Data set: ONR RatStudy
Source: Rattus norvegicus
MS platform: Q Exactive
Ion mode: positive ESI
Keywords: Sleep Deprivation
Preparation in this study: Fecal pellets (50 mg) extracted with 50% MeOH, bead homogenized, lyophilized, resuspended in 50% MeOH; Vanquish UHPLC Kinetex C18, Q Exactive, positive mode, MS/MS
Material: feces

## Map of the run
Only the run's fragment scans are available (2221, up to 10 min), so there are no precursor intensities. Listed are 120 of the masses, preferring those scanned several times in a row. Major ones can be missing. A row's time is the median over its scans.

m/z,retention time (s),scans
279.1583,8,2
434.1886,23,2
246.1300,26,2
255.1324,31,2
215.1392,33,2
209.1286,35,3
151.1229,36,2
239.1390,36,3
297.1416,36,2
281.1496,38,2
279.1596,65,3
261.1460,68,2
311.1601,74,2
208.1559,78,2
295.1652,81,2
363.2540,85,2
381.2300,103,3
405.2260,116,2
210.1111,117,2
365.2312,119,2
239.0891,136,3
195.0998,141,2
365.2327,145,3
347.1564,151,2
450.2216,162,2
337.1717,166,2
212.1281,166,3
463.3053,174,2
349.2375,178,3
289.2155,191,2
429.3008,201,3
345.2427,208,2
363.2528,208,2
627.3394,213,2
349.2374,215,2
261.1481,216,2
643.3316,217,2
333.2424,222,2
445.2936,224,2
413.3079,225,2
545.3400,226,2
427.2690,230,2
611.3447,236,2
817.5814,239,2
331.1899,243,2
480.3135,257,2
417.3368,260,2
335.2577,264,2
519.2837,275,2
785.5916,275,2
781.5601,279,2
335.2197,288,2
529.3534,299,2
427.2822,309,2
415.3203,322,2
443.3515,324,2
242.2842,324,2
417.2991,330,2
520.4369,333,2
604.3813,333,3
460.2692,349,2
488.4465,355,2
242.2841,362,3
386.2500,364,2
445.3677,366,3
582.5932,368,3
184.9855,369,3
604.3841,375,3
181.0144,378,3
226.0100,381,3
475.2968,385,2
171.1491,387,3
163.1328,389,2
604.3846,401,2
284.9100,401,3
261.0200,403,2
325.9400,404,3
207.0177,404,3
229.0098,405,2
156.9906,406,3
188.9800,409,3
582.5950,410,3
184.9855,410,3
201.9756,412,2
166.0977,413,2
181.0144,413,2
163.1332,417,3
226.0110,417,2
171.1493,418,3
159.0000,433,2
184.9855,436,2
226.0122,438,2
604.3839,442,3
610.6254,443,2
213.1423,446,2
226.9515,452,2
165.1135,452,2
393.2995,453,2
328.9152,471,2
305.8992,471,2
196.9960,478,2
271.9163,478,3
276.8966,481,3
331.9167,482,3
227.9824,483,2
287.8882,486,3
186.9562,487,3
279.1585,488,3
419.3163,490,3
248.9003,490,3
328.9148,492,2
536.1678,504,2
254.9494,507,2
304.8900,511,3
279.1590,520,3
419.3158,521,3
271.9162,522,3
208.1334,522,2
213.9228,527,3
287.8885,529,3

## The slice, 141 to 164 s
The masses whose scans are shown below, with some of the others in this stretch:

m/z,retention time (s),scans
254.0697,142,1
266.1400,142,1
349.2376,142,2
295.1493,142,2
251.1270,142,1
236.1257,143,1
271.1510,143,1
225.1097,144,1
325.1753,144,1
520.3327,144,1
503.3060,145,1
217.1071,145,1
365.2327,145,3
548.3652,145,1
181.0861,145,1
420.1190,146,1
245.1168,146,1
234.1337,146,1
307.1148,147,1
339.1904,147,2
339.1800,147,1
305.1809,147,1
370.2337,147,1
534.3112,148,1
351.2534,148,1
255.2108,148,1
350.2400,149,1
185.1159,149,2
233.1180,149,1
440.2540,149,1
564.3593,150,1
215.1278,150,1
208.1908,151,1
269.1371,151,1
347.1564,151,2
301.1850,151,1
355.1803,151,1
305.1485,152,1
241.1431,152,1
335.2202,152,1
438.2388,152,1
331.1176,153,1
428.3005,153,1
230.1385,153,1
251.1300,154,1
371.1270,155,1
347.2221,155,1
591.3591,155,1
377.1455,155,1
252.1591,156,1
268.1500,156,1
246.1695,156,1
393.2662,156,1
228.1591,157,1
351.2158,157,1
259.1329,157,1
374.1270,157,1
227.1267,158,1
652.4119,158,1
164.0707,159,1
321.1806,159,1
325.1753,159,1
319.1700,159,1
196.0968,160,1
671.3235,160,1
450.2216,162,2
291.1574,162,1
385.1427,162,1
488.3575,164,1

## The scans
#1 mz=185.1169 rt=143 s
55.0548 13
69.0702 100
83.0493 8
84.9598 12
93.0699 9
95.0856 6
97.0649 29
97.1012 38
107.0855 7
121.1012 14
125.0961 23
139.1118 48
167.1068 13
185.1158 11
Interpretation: Likely formula C10H16O3 ([M+H]+, ion C10H17O3+).
Fragment ions: 55.0548 = C4H7+ | 69.0702 = C5H9+ | 83.0493 = C5H7O+ | 93.0699 = C7H9+ | 95.0856 = C7H11+ | 97.0649 = C6H9O+ | 97.1012 = C7H13+ | 107.0855 = C8H11+ | 125.0961 = C8H13O+ | 139.1118 = C9H15O+ | 167.1068 = C10H15O2+ | 185.1158 = C10H17O3+ (precursor)

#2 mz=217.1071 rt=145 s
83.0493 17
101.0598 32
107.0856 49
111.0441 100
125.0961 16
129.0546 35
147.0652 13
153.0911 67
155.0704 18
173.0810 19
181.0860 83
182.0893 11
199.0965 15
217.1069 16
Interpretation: Likely formula C10H16O5 ([M+H]+, ion C10H17O5+).
Fragment ions: 83.0493 = C5H7O+ | 101.0598 = C5H9O2+ | 107.0856 = C8H11+ | 111.0441 = C6H7O2+ | 125.0961 = C8H13O+ | 129.0546 = C6H9O3+ | 147.0652 = C6H11O4+ | 153.0911 = C9H13O2+ | 155.0704 = C8H11O3+ | 173.0810 = C8H13O4+ | 181.0860 = C10H13O3+ | 199.0965 = C10H15O4+ | 217.1069 = C10H17O5+ (precursor)

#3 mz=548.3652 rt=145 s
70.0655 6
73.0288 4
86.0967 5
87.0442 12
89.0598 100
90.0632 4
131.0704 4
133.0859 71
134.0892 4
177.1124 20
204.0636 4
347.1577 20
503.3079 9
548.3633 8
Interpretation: Likely formula C24H50O12 ([M+NH4]+, ion C24H54NO12+). Likely class: Organooxygen compounds.
Fragment ions: 87.0442 = C4H7O2+ | 89.0598 = C4H9O2+ | 133.0859 = C6H13O3+ | 177.1124 = C8H17O4+ | 503.3079 = C22H47O12+ | 548.3633 = C24H54NO12+ (precursor)
Candidates for C24H50O12 [M+NH4]+, with the chance of each: CCOCCOCCOCCOCCOCCOCCOCCOCCOCCOCCOCCO (in silico) 13% | something else 87%

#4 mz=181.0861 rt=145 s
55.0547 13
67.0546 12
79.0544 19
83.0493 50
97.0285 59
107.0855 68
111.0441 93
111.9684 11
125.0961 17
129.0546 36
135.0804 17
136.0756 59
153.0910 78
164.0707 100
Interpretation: Best ion formula, uncertain: C10H13O3+.
Fragment ions: 55.0547 = C4H7+ | 67.0546 = C5H7+ | 79.0544 = C6H7+ | 83.0493 = C5H7O+ | 97.0285 = C5H5O2+ | 107.0855 = C8H11+ | 111.0441 = C6H7O2+ | 125.0961 = C8H13O+ | 129.0546 = C6H9O3+ | 135.0804 = C9H11O+ | 153.0910 = C9H13O2+

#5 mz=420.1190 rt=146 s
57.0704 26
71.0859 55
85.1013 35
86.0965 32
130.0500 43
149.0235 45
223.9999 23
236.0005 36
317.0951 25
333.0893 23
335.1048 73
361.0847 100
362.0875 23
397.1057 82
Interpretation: Small ions: 130.0500 C5H8NO3+, 86.0965 C5H12N+, 85.1013 C6H13+, 71.0859 C5H11+, 57.0704 C4H9+.

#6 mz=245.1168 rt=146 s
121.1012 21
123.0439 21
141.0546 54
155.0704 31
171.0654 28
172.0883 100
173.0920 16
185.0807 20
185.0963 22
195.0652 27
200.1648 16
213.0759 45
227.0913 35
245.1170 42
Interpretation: Best ion formula, uncertain: C15H17O3+.
Fragment ions: 123.0439 = C7H7O2+ | 141.0546 = C7H9O3+ | 155.0704 = C8H11O3+ | 172.0883 = C12H12O+• | 185.0963 = C13H13O+ | 245.1170 = C15H17O3+ (precursor)

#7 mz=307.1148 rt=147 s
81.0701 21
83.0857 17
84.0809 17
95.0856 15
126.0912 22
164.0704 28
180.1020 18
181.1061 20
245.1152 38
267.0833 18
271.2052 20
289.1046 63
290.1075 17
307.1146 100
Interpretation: Neutral losses: H2O to 289.1046. Small ions: 95.0856 C7H11+, 84.0809 C5H10N+, 83.0857 C6H11+, 81.0701 C6H9+. Formula candidates: C12H23N2O3S2+, score 0.09.

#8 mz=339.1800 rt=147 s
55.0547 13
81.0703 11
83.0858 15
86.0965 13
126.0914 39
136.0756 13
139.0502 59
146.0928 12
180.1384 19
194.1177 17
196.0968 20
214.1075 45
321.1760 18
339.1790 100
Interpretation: Small ions: 86.0965 C5H12N+, 83.0858 C6H11+, 81.0703 C6H9+, 55.0547 C4H7+.

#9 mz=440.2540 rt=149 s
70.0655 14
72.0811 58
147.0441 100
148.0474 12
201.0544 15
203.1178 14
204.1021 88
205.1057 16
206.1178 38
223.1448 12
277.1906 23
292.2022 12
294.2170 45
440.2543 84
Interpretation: Composition C25H34N3O4+; not identified further.
Fragment ions: 70.0655 = C4H8N+ | 72.0811 = C4H10N+ | 147.0441 = C9H7O2+ | 201.0544 = C12H9O3+ | 203.1178 = C12H15N2O+ | 204.1021 = C12H14NO2+ | 206.1178 = C12H16NO2+ | 223.1448 = C12H19N2O2+ | 277.1906 = C16H25N2O2+ | 292.2022 = C16H26N3O2+ | 294.2170 = C16H28N3O2+ | 440.2543 = C25H34N3O4+ (precursor)

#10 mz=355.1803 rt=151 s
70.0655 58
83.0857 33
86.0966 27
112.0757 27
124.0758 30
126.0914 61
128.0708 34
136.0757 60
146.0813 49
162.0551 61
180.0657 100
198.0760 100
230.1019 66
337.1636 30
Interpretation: Small ions: 146.0813 C6H12NO3+, 86.0966 C5H12N+, 83.0857 C6H11+, 70.0655 C4H8N+.

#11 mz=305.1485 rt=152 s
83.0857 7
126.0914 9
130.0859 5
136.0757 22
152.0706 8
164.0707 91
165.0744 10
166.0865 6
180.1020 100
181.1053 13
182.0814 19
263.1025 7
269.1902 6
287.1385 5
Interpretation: Composition C16H21N2O4+; not identified further. A better scan would help confirm this.
Fragment ions: 83.0857 = C6H11+ | 126.0914 = C7H12NO+ | 130.0859 = C6H12NO2+ | 136.0757 = C8H10NO+ | 152.0706 = C8H10NO2+ | 164.0707 = C9H10NO2+ | 166.0865 = C9H12NO2+ | 180.1020 = C10H14NO2+ | 182.0814 = C9H12NO3+ | 263.1025 = C13H15N2O4+ | 287.1385 = C16H19N2O3+

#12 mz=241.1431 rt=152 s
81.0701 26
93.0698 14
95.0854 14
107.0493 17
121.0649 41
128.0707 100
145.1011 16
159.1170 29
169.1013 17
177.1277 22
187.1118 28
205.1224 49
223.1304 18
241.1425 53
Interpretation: Best ion formula, uncertain: C13H21O4+.
Fragment ions: 81.0701 = C6H9+ | 93.0698 = C7H9+ | 95.0854 = C7H11+ | 107.0493 = C7H7O+ | 121.0649 = C8H9O+ | 145.1011 = C11H13+ | 159.1170 = C12H15+ | 169.1013 = C13H13+ | 177.1277 = C12H17O+ | 187.1118 = C13H15O+ | 205.1224 = C13H17O2+ | 241.1425 = C13H21O4+ (precursor)

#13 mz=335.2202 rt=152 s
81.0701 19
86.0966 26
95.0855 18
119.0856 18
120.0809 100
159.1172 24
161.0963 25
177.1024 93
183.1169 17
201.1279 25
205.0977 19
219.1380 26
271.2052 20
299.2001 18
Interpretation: Neutral losses: 2 H2O to 299.2001, CH2O2 + H2O to 271.2052. Small ions: 159.1172 C12H15+, 120.0809 C8H10N+, 119.0856 C9H11+, 95.0855 C7H11+, 86.0966 C5H12N+, 81.0701 C6H9+.

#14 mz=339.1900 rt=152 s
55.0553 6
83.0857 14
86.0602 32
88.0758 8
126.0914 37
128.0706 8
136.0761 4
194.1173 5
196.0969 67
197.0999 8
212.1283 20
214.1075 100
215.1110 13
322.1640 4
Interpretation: Formula candidates: C17H27N2O5+, score 0.71. Under C17H27N2O5+: fragments: 214.1075 C10H16NO4+, 212.1283 C11H18NO3+, 196.0969 C10H14NO3+, 194.1173 C11H16NO2+, 128.0706 C6H10NO2+, 126.0914 C7H12NO+, 88.0758 C4H10NO+, 86.0602 C4H8NO+, 83.0857 C6H11+, 55.0553 C4H7+.

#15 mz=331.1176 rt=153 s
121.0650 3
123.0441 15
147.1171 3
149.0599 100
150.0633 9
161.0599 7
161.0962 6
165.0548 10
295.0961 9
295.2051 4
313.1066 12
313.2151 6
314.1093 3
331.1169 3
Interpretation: Likely formula C18H18O6 ([M+H]+, ion C18H19O6+).
Fragment ions: 123.0441 = C7H7O2+ | 149.0599 = C9H9O2+ | 161.0599 = C10H9O2+ | 161.0962 = C11H13O+ | 165.0548 = C9H9O3+ | 295.0961 = C18H15O4+ | 313.1066 = C18H17O5+ | 331.1169 = C18H19O6+ (precursor)
Candidates for C18H18O6 [M+H]+, with the chance of each: 3,4-bis[(3,4-dihydroxyphenyl)methyl]oxolan-2-one, O=C1OCC(Cc2ccc(O)c(O)c2)C1Cc1ccc(O)c(O)c1 13% | O=C1OCC(Cc2cc(O)cc(O)c2)C1Cc1cc(O)cc(O)c1 (in silico) 6% | something else 81%

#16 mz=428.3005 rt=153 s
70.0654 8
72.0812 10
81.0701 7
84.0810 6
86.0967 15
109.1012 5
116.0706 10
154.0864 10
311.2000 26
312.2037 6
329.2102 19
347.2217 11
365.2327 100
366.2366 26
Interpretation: Best ion formula, uncertain: C23H42NO6+.
Fragment ions: 81.0701 = C6H9+ | 109.1012 = C8H13+ | 154.0864 = C8H12NO2+ | 311.2000 = C21H27O2+ | 329.2102 = C21H29O3+ | 347.2217 = C21H31O4+ | 365.2327 = C21H33O5+

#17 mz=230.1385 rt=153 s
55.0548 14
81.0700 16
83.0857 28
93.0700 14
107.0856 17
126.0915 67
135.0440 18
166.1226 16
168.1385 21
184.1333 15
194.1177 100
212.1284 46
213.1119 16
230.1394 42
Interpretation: Likely formula C11H19NO4 ([M+H]+, ion C11H20NO4+).
Fragment ions: 55.0548 = C4H7+ | 81.0700 = C6H9+ | 83.0857 = C6H11+ | 93.0700 = C7H9+ | 107.0856 = C8H11+ | 126.0915 = C7H12NO+ | 135.0440 = C8H7O2+ | 166.1226 = C10H16NO+ | 168.1385 = C10H18NO+ | 184.1333 = C10H18NO2+ | 194.1177 = C11H16NO2+ | 212.1284 = C11H18NO3+ | 213.1119 = C11H17O4+ | 230.1394 = C11H20NO4+ (precursor)

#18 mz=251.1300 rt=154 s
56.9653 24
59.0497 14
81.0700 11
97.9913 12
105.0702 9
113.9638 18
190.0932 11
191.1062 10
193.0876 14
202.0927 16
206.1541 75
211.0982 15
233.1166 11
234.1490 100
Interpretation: Small ions: 105.0702 C8H9+, 81.0700 C6H9+, 59.0497 C3H7O+.

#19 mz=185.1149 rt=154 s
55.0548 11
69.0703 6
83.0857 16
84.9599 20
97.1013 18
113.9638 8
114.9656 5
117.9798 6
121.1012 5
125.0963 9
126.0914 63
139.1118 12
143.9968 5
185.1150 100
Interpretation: Reads as inorganic or metal-containing ion. A better scan would help confirm this.

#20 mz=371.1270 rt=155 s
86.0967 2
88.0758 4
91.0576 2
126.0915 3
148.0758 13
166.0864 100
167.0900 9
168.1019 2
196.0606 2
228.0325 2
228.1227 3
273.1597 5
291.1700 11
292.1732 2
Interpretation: Neutral losses: SO3 to 291.1700. Formula candidates: C16H23N2O6S+, score 0.21.

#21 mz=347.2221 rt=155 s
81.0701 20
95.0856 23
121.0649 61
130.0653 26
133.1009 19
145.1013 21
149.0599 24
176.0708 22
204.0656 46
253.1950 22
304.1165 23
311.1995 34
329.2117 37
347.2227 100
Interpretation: Neutral losses: H2O to 329.2117, 2 H2O to 311.1995. Small ions: 145.1013 C11H13+, 133.1009 C10H13+, 130.0653 C9H8N+, 95.0856 C7H11+, 81.0701 C6H9+.

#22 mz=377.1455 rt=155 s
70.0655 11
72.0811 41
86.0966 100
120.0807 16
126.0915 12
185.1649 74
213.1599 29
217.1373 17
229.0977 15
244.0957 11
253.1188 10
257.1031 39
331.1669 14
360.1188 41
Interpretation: [M+H]+ of C17H20N4O6; best candidate, uncertain: Riboflavin, Cc1cc2nc3c(=O)[nH]c(=O)nc-3n(CC(O)C(O)C(O)CO)c2cc1C. Likely class: Pteridines and derivatives.
Fragment ions: 70.0655 = C4H8N+ | 72.0811 = C4H10N+ | 86.0966 = C5H12N+ | 120.0807 = C8H10N+ | 126.0915 = C7H12NO+ | 229.0977 = C13H13N2O2+ | 253.1188 = C12H17N2O4+ | 360.1188 = C17H18N3O6+
Candidates for C17H20N4O6 [M+H]+, with the chance of each: Riboflavin, Cc1cc2nc3c(=O)[nH]c(=O)nc-3n(CC(O)C(O)C(O)CO)c2cc1C 69% | Cc1cc(CC(O)C(O)C(O)CO)c2nc3[nH]c(=O)[nH]c(=O)c3nc2c1C 4% | something else 27%

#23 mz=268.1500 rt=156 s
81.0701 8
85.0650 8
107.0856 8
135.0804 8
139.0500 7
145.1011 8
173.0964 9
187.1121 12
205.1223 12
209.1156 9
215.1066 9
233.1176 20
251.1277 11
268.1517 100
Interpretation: Best ion formula, uncertain: C12H23NNaO4+. Another ion of the same compound would help confirm this.
Fragment ions: 81.0701 = C6H9+ | 85.0650 = C5H9O+ | 107.0856 = C8H11+ | 135.0804 = C9H11O+ | 145.1011 = C11H13+ | 173.0964 = C12H13O+ | 209.1156 = C10H18NaO3+ | 268.1517 = C12H23NNaO4+ (precursor)

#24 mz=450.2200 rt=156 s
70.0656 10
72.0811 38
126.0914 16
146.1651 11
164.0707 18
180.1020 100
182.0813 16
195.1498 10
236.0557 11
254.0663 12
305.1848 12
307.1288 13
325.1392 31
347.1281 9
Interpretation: Best ion formula, uncertain: C22H32N3O7+.
Fragment ions: 70.0656 = C4H8N+ | 72.0811 = C4H10N+ | 126.0914 = C7H12NO+ | 146.1651 = C7H20N3+ | 164.0707 = C9H10NO2+ | 180.1020 = C10H14NO2+ | 182.0813 = C9H12NO3+ | 195.1498 = C11H19N2O+ | 236.0557 = C11H10NO5+ | 254.0663 = C11H12NO6+ | 305.1848 = C17H25N2O3+ | 307.1288 = C15H19N2O5+ | 325.1392 = C15H21N2O6+

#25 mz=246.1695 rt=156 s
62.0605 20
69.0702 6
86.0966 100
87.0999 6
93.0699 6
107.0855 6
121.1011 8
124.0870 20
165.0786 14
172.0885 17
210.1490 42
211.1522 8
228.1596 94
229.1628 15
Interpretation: Composition C12H24NO4+; not identified further.
Fragment ions: 62.0605 = C2H8NO+ | 69.0702 = C5H9+ | 86.0966 = C5H12N+ | 93.0699 = C7H9+ | 107.0855 = C8H11+ | 210.1490 = C12H20NO2+ | 228.1596 = C12H22NO3+

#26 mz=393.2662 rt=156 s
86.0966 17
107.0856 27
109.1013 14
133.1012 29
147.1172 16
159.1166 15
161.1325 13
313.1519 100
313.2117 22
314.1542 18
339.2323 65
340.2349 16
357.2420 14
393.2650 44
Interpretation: Small ions: 161.1325 C12H17+, 159.1166 C12H15+, 147.1172 C11H15+, 133.1012 C10H13+, 109.1013 C8H13+, 107.0856 C8H11+, 86.0966 C5H12N+.

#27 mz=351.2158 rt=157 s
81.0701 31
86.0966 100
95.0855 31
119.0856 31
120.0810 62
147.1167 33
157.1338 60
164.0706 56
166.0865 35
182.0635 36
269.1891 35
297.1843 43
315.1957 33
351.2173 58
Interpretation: Neutral losses: 2 H2O to 315.1957, 3 H2O to 297.1843. Small ions: 147.1167 C11H15+, 120.0810 C8H10N+, 119.0856 C9H11+, 95.0855 C7H11+, 86.0966 C5H12N+, 81.0701 C6H9+.

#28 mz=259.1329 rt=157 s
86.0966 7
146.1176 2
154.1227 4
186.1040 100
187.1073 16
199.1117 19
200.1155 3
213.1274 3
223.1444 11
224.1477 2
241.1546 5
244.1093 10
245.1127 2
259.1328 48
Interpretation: Likely formula C16H18O3 ([M+H]+, ion C16H19O3+).
Fragment ions: 186.1040 = C13H14O+• | 199.1117 = C14H15O+ | 244.1093 = C15H16O3+• | 259.1328 = C16H19O3+ (precursor)

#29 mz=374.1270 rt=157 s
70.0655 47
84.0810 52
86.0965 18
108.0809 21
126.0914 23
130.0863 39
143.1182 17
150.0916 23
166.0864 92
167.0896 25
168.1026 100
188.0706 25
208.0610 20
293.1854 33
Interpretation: Formula candidates: C16H24NO7S+, score 0.54. Under C16H24NO7S+: fragments: 208.0610 C10H10NO4+, 188.0706 C11H10NO2+, 168.1026 C9H14NO2+, 166.0864 C9H12NO2+, 150.0916 C9H12NO+.

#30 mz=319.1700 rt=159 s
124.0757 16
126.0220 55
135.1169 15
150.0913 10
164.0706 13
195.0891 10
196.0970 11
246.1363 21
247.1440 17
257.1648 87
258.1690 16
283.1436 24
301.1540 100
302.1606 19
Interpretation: Small ions: 135.1169 C10H15+.

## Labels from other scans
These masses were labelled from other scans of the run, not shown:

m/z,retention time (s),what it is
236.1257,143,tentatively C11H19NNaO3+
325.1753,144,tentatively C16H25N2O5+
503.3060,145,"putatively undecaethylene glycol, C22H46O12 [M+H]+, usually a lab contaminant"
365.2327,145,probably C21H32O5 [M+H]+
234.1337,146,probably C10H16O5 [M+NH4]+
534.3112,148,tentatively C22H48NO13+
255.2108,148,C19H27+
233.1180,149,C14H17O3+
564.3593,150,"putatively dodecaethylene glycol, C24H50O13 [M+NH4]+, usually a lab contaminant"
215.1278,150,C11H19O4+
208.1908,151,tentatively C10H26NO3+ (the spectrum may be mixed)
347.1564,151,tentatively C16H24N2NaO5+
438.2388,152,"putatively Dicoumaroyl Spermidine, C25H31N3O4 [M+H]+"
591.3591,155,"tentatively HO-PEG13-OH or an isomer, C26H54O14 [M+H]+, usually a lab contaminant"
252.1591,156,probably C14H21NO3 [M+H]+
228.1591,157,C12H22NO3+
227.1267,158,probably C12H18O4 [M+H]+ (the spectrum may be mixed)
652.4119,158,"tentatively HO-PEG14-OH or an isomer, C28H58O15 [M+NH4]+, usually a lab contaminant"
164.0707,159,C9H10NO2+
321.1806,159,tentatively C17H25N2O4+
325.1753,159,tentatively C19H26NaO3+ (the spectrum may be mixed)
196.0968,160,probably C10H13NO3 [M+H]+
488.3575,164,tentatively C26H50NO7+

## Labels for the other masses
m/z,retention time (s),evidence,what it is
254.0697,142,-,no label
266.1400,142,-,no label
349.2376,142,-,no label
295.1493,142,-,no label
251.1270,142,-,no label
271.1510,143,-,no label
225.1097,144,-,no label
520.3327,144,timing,"probably [M+NH4]+ of the molecule that gives 503.3060 (putatively undecaethylene glycol), usually a lab contaminant"
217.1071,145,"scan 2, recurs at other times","probably C10H16O5 [M+H]+ (perhaps background, or a peak's tail)"
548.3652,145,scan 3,"probably C24H50O12 [M+NH4]+, in a PEG-type series, so probably a contaminant"
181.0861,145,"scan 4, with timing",probably [M+H-2H2O]+ of the molecule that gives 234.1337 (C10H16O5)
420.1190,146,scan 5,no label
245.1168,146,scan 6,tentatively C15H17O3+
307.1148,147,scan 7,no label
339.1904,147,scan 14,no label
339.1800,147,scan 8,no label
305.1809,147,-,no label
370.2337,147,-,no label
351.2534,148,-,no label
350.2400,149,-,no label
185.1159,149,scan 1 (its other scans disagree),probably C10H16O3 [M+H]+
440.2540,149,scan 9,C25H34N3O4+
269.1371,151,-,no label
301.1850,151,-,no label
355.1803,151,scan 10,no label
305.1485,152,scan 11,probably C16H21N2O4+
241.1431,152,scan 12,tentatively C13H21O4+
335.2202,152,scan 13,no label
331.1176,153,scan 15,probably C18H18O6 [M+H]+
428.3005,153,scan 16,tentatively C23H42NO6+
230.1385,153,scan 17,probably C11H19NO4 [M+H]+
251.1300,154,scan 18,no label
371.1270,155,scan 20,no label
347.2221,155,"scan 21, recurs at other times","no label (perhaps background, or a peak's tail)"
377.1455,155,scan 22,"tentatively Riboflavin, C17H20N4O6 [M+H]+"
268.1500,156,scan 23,tentatively C12H23NNaO4+
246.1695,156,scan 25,C12H24NO4+
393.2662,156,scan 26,no label
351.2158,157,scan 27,no label
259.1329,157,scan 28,probably C16H18O3 [M+H]+
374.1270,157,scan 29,no label
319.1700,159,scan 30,no label
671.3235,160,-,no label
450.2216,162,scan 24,tentatively C22H32N3O7+
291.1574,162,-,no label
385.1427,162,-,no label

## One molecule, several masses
- At 145 s, 2 masses probably come from one molecule, putatively undecaethylene glycol (C22H46O12), usually a lab contaminant: 503.3060 [M+H]+ and 520.3327 [M+NH4]+.
- At 146 s, 2 masses probably come from one molecule, C10H16O5: 234.1337 [M+NH4]+ and 181.0861 [M+H-2H2O]+.